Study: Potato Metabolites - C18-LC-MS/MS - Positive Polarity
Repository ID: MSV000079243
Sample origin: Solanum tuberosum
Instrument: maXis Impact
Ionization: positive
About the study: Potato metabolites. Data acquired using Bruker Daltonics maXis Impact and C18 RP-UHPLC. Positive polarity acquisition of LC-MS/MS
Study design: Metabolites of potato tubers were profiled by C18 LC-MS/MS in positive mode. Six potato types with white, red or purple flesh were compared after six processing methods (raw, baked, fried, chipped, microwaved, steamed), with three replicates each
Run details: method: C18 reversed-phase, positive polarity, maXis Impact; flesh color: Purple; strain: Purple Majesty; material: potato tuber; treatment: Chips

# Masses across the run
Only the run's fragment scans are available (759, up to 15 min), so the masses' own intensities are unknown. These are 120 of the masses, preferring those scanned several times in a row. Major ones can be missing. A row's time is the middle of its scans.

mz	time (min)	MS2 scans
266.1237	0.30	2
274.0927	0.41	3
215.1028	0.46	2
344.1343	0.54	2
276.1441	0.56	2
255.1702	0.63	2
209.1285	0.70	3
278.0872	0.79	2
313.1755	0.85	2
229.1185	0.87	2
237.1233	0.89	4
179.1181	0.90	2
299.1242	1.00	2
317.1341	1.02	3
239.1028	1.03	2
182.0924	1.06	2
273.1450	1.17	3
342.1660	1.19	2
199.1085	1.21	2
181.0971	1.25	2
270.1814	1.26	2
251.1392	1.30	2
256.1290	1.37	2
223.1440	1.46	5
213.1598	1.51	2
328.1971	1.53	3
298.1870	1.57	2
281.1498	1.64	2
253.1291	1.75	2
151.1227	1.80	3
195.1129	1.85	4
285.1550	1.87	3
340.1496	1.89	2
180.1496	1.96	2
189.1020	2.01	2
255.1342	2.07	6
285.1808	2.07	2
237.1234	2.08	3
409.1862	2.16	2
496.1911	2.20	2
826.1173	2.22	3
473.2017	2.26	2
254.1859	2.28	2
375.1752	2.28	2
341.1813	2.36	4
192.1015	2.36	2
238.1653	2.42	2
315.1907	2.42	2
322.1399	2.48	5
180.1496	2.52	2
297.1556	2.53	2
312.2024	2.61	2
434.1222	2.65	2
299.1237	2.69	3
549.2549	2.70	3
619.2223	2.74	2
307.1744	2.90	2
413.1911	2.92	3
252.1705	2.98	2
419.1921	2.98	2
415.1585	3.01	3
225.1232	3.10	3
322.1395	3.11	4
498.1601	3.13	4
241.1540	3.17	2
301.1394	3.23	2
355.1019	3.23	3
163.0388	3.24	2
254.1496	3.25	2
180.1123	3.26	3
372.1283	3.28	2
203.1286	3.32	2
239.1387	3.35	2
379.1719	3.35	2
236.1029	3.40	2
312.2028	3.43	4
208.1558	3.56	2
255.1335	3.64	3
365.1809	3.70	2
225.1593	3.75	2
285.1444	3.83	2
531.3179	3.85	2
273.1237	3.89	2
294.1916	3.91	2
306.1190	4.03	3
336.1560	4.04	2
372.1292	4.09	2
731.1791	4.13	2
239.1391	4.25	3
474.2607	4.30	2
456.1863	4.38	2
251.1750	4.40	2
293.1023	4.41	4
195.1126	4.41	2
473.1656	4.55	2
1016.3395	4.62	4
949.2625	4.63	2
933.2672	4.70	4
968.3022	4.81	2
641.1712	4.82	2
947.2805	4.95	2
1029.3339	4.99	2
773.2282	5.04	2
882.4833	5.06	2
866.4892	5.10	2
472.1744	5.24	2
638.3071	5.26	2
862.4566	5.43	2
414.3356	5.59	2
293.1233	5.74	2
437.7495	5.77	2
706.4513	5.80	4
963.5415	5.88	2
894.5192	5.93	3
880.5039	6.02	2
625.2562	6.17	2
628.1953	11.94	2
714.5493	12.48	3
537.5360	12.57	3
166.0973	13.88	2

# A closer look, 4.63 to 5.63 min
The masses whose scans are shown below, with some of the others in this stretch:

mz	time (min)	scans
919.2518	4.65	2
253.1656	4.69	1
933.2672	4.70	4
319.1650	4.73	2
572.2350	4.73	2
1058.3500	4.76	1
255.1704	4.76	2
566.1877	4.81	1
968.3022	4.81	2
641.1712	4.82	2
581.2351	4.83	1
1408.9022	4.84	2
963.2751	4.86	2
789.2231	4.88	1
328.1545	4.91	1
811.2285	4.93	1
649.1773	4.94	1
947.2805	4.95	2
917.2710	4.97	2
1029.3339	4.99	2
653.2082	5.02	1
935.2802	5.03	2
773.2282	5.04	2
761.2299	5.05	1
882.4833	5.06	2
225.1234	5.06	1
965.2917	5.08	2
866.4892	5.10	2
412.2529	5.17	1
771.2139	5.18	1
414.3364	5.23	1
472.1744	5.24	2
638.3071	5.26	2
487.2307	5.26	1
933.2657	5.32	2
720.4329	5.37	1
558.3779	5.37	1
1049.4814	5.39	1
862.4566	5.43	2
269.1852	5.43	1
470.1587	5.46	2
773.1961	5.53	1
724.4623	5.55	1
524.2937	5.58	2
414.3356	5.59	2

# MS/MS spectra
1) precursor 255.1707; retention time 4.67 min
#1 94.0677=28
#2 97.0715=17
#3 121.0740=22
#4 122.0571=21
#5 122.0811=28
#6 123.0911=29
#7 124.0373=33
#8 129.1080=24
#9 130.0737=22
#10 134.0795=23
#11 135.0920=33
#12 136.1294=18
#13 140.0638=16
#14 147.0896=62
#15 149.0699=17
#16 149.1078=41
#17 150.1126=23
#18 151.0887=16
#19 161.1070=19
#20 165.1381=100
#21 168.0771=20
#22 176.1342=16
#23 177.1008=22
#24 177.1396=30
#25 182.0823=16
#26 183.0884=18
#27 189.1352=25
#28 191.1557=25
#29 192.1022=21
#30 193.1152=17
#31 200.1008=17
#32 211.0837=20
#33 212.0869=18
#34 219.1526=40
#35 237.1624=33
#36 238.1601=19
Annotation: Tentative composition C13H23N2O3+. This scan alone may not settle the call.
Peak assignments: m/z 122.0811 C4H12NO3+ loss of C9H11N; m/z 123.0911 C7H11N2+ loss of C6H12O3; m/z 135.0920 C8H11N2+ loss of C5H12O3; m/z 149.1078 C9H13N2+ loss of C4H10O3; m/z 150.1126 C6H16NO3+ loss of C7H7N; m/z 161.1070 C10H13N2+; m/z 165.1381 C10H17N2+ loss of C3H6O3; m/z 168.0771 C9H12O3+•; m/z 177.1008 C10H13N2O+; m/z 177.1396 C11H17N2+ loss of C2H6O3; m/z 182.0823 C9H12NO3+ loss of C4H11N; m/z 183.0884 C9H13NO3+•; m/z 192.1022 C11H14NO2+

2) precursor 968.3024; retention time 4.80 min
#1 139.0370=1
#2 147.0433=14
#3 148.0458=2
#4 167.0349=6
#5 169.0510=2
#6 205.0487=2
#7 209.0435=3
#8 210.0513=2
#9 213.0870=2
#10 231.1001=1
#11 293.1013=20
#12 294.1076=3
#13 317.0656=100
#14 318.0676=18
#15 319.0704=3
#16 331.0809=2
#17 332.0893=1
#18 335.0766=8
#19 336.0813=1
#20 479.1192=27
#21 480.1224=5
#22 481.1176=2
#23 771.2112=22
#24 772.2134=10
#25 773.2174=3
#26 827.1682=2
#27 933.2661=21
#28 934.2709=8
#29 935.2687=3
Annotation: Tentative composition C43H54NO24+.
Peak assignments: m/z 147.0433 C9H7O2+; m/z 167.0349 C8H7O4+; m/z 293.1013 C15H17O6+; m/z 317.0656 C16H13O7+; m/z 335.0766 C16H15O8+; m/z 479.1192 C22H23O12+; m/z 771.2112 C37H39O18+ loss of C6H15NO6; m/z 933.2661 C43H49O23+ loss of H2O + NH3

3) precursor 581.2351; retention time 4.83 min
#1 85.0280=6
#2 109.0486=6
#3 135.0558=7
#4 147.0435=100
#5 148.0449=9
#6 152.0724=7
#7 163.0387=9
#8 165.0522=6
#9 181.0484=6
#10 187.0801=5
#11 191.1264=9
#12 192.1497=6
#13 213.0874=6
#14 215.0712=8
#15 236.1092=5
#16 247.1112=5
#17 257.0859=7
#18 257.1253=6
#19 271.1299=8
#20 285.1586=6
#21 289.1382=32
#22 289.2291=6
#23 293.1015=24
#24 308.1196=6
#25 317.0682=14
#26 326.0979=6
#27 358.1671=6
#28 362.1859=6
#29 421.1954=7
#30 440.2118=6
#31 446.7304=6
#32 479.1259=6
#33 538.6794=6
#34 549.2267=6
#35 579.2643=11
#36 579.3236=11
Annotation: Small ions: 109.0486 C3H9O4+, 85.0280 C4H5O2+.

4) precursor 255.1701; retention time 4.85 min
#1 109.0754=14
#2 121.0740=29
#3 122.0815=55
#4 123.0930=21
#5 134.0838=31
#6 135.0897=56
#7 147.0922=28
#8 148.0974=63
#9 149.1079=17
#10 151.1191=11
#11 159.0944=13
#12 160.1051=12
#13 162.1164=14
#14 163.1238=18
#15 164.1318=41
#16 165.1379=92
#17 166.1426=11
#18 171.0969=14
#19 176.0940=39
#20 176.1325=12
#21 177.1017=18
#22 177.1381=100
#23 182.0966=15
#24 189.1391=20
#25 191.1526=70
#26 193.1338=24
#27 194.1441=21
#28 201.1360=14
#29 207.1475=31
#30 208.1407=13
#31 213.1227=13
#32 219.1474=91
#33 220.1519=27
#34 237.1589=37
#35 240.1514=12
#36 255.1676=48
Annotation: C13H23N2O3+; most likely C13H22N2O3 as [M+H]+. No structure assigned.
Peak assignments: m/z 109.0754 C6H9N2+ loss of C7H14O3; m/z 122.0815 C4H12NO3+ loss of C9H11N; m/z 134.0838 C8H10N2+•; m/z 148.0974 C6H14NO3+ loss of C7H9N; m/z 149.1079 C9H13N2+ loss of C4H10O3; m/z 163.1238 C10H15N2+ loss of C3H8O3; m/z 164.1318 C10H16N2+•; m/z 165.1379 C10H17N2+ loss of C3H6O3; m/z 176.0940 C10H12N2O+•; m/z 177.1017 C10H13N2O+; m/z 177.1381 C11H17N2+ loss of C2H6O3; m/z 189.1391 C12H17N2+; m/z 191.1526 C12H19N2+ loss of CH2O2 + H2O; m/z 193.1338 C11H17N2O+ loss of C2H6O2; m/z 207.1475 C12H19N2O+ loss of CH4O2; m/z 213.1227 C10H17N2O3+ loss of C3H6; m/z 219.1474 C13H19N2O+ loss of 2 H2O; m/z 237.1589 C13H21N2O2+ loss of H2O; m/z 255.1676 C13H23N2O3+ (precursor)

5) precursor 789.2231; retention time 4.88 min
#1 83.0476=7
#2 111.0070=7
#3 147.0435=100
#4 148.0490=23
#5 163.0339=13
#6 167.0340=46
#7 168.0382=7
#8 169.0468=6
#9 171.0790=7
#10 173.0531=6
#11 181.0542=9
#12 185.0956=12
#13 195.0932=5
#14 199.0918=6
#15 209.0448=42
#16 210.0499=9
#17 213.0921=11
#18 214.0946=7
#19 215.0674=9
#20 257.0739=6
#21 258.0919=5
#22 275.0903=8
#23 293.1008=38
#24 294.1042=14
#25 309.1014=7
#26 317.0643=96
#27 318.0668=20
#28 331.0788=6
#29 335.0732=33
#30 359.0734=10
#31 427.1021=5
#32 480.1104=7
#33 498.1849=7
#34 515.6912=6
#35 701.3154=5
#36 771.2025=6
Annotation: C37H41O19+; most likely C37H40O19 as [M+H]+. No structure assigned.
Peak assignments: m/z 111.0070 C5H3O3+; m/z 147.0435 C9H7O2+; m/z 167.0340 C8H7O4+; m/z 171.0790 C12H11O+; m/z 185.0956 C13H13O+; m/z 209.0448 C10H9O5+; m/z 213.0921 C14H13O2+; m/z 275.0903 C15H15O5+; m/z 293.1008 C15H17O6+; m/z 317.0643 C16H13O7+; m/z 331.0788 C17H15O7+; m/z 359.0734 C18H15O8+; m/z 427.1021 C22H19O9+

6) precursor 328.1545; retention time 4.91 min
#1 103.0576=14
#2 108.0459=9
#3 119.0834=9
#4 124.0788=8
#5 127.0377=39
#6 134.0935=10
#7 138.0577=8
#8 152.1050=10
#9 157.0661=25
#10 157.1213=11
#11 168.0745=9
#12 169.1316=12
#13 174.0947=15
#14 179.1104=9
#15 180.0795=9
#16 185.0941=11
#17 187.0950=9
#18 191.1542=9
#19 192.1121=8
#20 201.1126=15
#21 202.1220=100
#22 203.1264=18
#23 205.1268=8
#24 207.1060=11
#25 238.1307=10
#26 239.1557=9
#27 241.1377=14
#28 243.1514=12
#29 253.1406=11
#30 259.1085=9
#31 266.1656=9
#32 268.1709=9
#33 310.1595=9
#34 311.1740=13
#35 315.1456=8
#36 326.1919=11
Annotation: C19H22NO4+; most likely C19H21NO4 as [M+H]+. No structure assigned.

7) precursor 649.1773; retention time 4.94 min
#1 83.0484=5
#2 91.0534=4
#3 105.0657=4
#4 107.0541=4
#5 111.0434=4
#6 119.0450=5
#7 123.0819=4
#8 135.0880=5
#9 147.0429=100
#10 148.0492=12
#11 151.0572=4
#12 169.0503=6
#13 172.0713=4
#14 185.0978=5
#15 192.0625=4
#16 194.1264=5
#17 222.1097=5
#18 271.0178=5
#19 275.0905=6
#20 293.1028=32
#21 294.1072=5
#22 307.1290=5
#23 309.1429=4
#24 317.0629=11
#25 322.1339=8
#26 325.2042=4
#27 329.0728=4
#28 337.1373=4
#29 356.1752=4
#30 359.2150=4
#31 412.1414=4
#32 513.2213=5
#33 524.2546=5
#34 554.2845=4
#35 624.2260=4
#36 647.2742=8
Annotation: Tentative composition C30H33O16+.
Peak assignments: m/z 83.0484 C5H7O+; m/z 111.0434 C6H7O2+; m/z 147.0429 C9H7O2+; m/z 169.0503 C8H9O4+; m/z 275.0905 C15H15O5+; m/z 293.1028 C15H17O6+; m/z 317.0629 C16H13O7+; m/z 329.0728 C10H17O12+

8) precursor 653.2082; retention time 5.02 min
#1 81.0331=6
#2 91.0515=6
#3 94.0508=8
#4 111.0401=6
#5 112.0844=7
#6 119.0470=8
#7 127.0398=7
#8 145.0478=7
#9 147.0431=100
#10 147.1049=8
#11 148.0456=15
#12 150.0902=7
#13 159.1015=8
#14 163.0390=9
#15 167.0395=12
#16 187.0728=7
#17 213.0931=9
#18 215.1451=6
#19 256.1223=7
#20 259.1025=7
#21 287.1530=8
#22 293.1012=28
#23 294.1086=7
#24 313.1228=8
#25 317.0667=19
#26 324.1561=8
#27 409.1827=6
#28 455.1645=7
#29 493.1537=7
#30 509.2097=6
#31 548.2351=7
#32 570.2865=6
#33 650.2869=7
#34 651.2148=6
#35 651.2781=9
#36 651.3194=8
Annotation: The ion is C30H37O16+.
Peak assignments: m/z 81.0331 C5H5O+; m/z 127.0398 C6H7O3+; m/z 147.0431 C9H7O2+; m/z 159.1015 C8H15O3+; m/z 163.0390 C9H7O3+; m/z 259.1025 C8H19O9+; m/z 293.1012 C15H17O6+; m/z 313.1228 C22H17O2+; m/z 317.0667 C16H13O7+; m/z 493.1537 C20H29O14+ loss of C10H8O2

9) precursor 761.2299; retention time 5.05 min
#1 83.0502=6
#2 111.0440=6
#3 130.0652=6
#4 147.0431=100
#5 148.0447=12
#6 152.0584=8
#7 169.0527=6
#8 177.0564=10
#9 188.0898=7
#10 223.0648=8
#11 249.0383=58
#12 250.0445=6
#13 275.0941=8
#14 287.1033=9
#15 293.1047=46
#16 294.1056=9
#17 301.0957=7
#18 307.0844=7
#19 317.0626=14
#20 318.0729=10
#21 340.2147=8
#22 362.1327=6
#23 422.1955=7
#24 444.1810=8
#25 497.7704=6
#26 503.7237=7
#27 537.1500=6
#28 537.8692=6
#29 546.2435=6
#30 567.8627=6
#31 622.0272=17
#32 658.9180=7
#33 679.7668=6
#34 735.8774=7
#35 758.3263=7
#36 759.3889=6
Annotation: Small ions: 130.0652 C9H8N+, 83.0502 C5H7O+.

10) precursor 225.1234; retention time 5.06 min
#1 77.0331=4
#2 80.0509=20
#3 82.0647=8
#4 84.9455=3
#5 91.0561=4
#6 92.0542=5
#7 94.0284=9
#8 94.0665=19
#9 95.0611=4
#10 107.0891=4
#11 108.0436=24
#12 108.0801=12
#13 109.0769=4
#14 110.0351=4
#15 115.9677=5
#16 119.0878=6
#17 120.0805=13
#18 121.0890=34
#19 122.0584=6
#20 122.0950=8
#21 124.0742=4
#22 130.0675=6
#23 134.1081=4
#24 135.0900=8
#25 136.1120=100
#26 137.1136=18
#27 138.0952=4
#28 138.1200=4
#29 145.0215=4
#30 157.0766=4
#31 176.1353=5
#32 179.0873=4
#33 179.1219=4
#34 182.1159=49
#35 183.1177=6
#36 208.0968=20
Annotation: C11H17N2O3+; most likely C11H16N2O3 as [M+H]+. No structure assigned. Class: Carboxylic acids and derivatives.
Peak assignments: m/z 82.0647 C5H8N+ loss of C6H9NO3; m/z 94.0284 C5H4NO+ loss of C6H13NO2; m/z 95.0611 C5H7N2+ loss of C6H10O3; m/z 108.0436 C6H6NO+ loss of C5H11NO2; m/z 108.0801 C7H10N+ loss of C4H7NO3; m/z 120.0805 C8H10N+ loss of C3H7NO3; m/z 121.0890 C8H11N+•; m/z 136.1120 C9H14N+ loss of C2H3NO3; m/z 157.0766 C10H9N2+; m/z 208.0968 C11H14NO3+ loss of NH3

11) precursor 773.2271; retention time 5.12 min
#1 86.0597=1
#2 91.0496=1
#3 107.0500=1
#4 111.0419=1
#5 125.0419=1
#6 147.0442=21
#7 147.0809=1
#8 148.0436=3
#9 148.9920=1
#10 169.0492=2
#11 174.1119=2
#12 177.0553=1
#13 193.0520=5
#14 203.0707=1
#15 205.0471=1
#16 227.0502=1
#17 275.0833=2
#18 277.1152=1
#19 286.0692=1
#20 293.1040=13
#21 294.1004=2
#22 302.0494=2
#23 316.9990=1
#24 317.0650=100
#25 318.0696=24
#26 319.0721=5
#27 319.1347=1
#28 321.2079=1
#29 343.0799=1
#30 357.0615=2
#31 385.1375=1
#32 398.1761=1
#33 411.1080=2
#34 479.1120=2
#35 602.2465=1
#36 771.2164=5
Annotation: Tentative composition C37H41O18+.
Peak assignments: m/z 147.0442 C9H7O2+; m/z 293.1040 C15H17O6+; m/z 317.0650 C16H13O7+

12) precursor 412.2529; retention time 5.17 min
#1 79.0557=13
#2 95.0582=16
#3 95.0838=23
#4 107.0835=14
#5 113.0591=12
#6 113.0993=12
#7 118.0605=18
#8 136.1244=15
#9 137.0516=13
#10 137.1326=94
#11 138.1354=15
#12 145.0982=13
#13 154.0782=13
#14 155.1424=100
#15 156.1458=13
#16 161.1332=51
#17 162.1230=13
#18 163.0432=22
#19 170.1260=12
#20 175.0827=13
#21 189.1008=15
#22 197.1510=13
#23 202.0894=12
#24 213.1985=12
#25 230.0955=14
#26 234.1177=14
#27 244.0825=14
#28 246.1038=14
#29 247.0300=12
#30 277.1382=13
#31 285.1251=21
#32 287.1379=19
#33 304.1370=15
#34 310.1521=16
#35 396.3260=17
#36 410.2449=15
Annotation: Small ions: 162.1230 C6H16N3O2+, 161.1332 C12H17+, 137.1326 C10H17+.

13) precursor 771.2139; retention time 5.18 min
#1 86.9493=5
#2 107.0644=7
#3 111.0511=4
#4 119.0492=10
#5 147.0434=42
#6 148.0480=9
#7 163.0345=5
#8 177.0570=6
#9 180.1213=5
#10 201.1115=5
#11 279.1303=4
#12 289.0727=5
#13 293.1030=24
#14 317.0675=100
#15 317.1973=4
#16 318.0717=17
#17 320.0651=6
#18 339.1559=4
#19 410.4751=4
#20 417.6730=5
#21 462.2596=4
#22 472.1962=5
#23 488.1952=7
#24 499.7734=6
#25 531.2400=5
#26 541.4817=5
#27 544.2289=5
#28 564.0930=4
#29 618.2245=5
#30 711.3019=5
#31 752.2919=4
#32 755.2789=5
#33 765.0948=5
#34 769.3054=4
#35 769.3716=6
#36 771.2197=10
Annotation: The ion is C37H39O18+.
Peak assignments: m/z 119.0492 C8H7O+; m/z 147.0434 C9H7O2+; m/z 201.1115 C10H17O4+; m/z 289.0727 C15H13O6+; m/z 293.1030 C15H17O6+; m/z 317.0675 C16H13O7+; m/z 531.2400 C32H35O7+; m/z 771.2197 C37H39O18+ (precursor)

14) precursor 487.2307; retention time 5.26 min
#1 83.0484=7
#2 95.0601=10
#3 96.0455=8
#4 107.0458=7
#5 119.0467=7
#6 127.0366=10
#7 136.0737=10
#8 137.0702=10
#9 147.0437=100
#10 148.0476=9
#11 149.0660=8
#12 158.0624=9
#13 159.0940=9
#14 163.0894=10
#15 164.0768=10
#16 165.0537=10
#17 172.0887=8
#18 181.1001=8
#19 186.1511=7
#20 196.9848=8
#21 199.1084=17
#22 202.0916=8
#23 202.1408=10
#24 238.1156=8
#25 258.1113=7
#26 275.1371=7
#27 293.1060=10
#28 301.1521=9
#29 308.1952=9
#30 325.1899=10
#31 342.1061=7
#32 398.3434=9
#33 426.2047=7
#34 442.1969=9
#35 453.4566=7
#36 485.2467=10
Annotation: Small ions: 96.0455 C5H6NO+, 95.0601 C5H7N2+.

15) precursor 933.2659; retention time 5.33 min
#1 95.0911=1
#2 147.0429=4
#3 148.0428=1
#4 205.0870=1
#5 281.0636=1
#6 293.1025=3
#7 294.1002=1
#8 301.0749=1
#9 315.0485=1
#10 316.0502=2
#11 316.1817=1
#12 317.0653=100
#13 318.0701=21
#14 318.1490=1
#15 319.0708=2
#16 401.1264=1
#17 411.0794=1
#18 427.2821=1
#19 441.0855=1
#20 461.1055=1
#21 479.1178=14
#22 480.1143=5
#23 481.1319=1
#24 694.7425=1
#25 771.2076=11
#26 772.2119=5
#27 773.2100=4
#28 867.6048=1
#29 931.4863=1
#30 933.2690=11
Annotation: Level 2: Petunidin-3-coumaroyl rutinoside-5-glucoside | C43H49O23 | [M]+ | COc1cc(-c2[o+]c3cc(O)cc(OC4OC(CO)C(O)C(O)C4O)c3cc2OC2OC(COC3OC(C)C(OC(=O)C=Cc4ccc(O)cc4)C(O)C3O)C(O)C(O)C2O)cc(O)c1O Regioisomers cannot be ruled out by MS2.
Peak assignments: m/z 317.0653 C16H13O7+; m/z 479.1178 C22H23O12+; m/z 771.2076 C37H39O18+ loss of C6H10O5; m/z 933.2690 C43H49O23+ (precursor)

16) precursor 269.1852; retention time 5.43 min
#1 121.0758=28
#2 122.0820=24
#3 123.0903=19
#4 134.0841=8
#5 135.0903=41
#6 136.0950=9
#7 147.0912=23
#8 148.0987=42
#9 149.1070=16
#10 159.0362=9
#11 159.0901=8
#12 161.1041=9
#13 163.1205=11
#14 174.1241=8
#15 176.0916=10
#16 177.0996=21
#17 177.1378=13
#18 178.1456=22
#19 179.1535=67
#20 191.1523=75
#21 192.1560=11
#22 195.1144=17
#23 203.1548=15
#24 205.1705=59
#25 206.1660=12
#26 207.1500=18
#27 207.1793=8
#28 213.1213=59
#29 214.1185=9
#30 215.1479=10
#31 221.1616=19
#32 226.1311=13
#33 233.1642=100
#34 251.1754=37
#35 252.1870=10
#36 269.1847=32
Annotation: C14H25N2O3+; most likely C14H24N2O3 as [M+H]+. No structure assigned.
Peak assignments: m/z 121.0758 C7H9N2+ loss of C7H16O3; m/z 122.0820 C4H12NO3+ loss of C10H13N; m/z 147.0912 C9H11N2+; m/z 148.0987 C9H12N2+•; m/z 149.1070 C9H13N2+ loss of C5H12O3; m/z 177.1378 C11H17N2+ loss of C3H8O3; m/z 178.1456 C11H18N2+•; m/z 179.1535 C11H19N2+ loss of C3H6O3; m/z 203.1548 C13H19N2+; m/z 205.1705 C13H21N2+ loss of CH2O2 + H2O; m/z 207.1500 C12H19N2O+ loss of C2H6O2; m/z 226.1311 C11H18N2O3+•; m/z 233.1642 C14H21N2O+ loss of 2 H2O; m/z 251.1754 C14H23N2O2+ loss of H2O; m/z 269.1847 C14H25N2O3+ (precursor)

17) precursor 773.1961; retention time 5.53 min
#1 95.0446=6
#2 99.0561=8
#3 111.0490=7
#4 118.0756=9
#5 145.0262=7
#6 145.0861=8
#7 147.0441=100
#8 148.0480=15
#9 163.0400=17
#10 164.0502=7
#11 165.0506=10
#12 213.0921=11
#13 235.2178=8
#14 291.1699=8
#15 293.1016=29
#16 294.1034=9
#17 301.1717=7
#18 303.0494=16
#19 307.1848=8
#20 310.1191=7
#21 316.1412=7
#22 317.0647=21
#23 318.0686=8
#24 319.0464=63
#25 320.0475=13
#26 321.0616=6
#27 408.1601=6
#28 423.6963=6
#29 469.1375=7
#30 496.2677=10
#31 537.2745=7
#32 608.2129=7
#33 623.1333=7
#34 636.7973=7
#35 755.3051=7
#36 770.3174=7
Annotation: Tentative composition C36H37O19+. Class: Flavonoids.
Peak assignments: m/z 145.0861 C7H13O3+; m/z 147.0441 C9H7O2+; m/z 163.0400 C9H7O3+; m/z 213.0921 C14H13O2+; m/z 293.1016 C15H17O6+; m/z 303.0494 C15H11O7+; m/z 317.0647 C16H13O7+; m/z 319.0464 C15H11O8+; m/z 321.0616 C15H13O8+

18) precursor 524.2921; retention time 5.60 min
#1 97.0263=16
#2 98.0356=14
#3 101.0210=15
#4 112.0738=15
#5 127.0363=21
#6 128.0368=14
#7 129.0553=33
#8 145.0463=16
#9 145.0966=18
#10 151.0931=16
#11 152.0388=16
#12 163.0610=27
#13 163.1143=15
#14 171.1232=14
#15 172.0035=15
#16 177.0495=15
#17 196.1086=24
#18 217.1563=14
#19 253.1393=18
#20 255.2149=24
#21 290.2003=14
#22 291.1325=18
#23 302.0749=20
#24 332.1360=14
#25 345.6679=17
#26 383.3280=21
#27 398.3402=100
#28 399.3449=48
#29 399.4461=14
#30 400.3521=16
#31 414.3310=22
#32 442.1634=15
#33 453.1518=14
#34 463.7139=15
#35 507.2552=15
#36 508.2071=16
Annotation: Small ions: 145.0966 C6H13N2O2+, 129.0553 C6H9O3+.

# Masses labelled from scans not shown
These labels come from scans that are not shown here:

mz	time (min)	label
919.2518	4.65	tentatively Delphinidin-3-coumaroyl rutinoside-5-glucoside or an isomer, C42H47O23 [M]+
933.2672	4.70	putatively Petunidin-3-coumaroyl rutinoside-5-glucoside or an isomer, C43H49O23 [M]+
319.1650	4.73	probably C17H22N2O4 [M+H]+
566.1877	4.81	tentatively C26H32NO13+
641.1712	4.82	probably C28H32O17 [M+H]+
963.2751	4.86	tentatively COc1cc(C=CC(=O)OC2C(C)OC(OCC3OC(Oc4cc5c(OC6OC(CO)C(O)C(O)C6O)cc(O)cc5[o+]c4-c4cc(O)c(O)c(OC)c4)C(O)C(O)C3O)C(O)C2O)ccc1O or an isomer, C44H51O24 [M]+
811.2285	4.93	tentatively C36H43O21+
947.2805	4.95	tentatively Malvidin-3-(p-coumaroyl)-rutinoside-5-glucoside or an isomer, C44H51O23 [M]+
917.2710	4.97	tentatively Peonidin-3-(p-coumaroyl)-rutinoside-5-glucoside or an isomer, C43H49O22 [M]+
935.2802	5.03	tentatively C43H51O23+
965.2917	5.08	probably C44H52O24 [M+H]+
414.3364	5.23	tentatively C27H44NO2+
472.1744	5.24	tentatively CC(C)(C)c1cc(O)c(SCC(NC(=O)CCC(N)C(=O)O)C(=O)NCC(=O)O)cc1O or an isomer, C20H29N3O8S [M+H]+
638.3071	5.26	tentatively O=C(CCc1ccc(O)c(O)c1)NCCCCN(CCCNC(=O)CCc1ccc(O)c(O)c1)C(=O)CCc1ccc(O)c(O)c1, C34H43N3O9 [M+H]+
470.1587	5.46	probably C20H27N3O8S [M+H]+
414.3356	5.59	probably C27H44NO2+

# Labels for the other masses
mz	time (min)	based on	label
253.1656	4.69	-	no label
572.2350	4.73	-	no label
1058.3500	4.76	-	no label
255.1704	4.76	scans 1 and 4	probably C13H22N2O3 [M+H]+
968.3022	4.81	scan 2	tentatively C43H54NO24+
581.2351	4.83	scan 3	no label
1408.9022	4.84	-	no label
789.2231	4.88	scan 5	probably C37H40O19 [M+H]+
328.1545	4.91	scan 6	probably C19H21NO4 [M+H]+
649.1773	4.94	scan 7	tentatively C30H33O16+
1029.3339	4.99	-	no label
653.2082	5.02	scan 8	C30H37O16+
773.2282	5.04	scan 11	tentatively C37H41O18+
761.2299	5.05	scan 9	no label
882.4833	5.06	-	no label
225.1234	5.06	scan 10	probably C11H16N2O3 [M+H]+
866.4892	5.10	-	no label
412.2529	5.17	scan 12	no label
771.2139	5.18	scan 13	C37H39O18+
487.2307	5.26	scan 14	no label
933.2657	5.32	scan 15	putatively Petunidin-3-coumaroyl rutinoside-5-glucoside or an isomer, C43H49O23 [M]+
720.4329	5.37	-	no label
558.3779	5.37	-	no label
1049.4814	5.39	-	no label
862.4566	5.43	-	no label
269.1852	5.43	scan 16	probably C14H24N2O3 [M+H]+
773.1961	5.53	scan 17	tentatively C36H37O19+
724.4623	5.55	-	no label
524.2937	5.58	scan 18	no label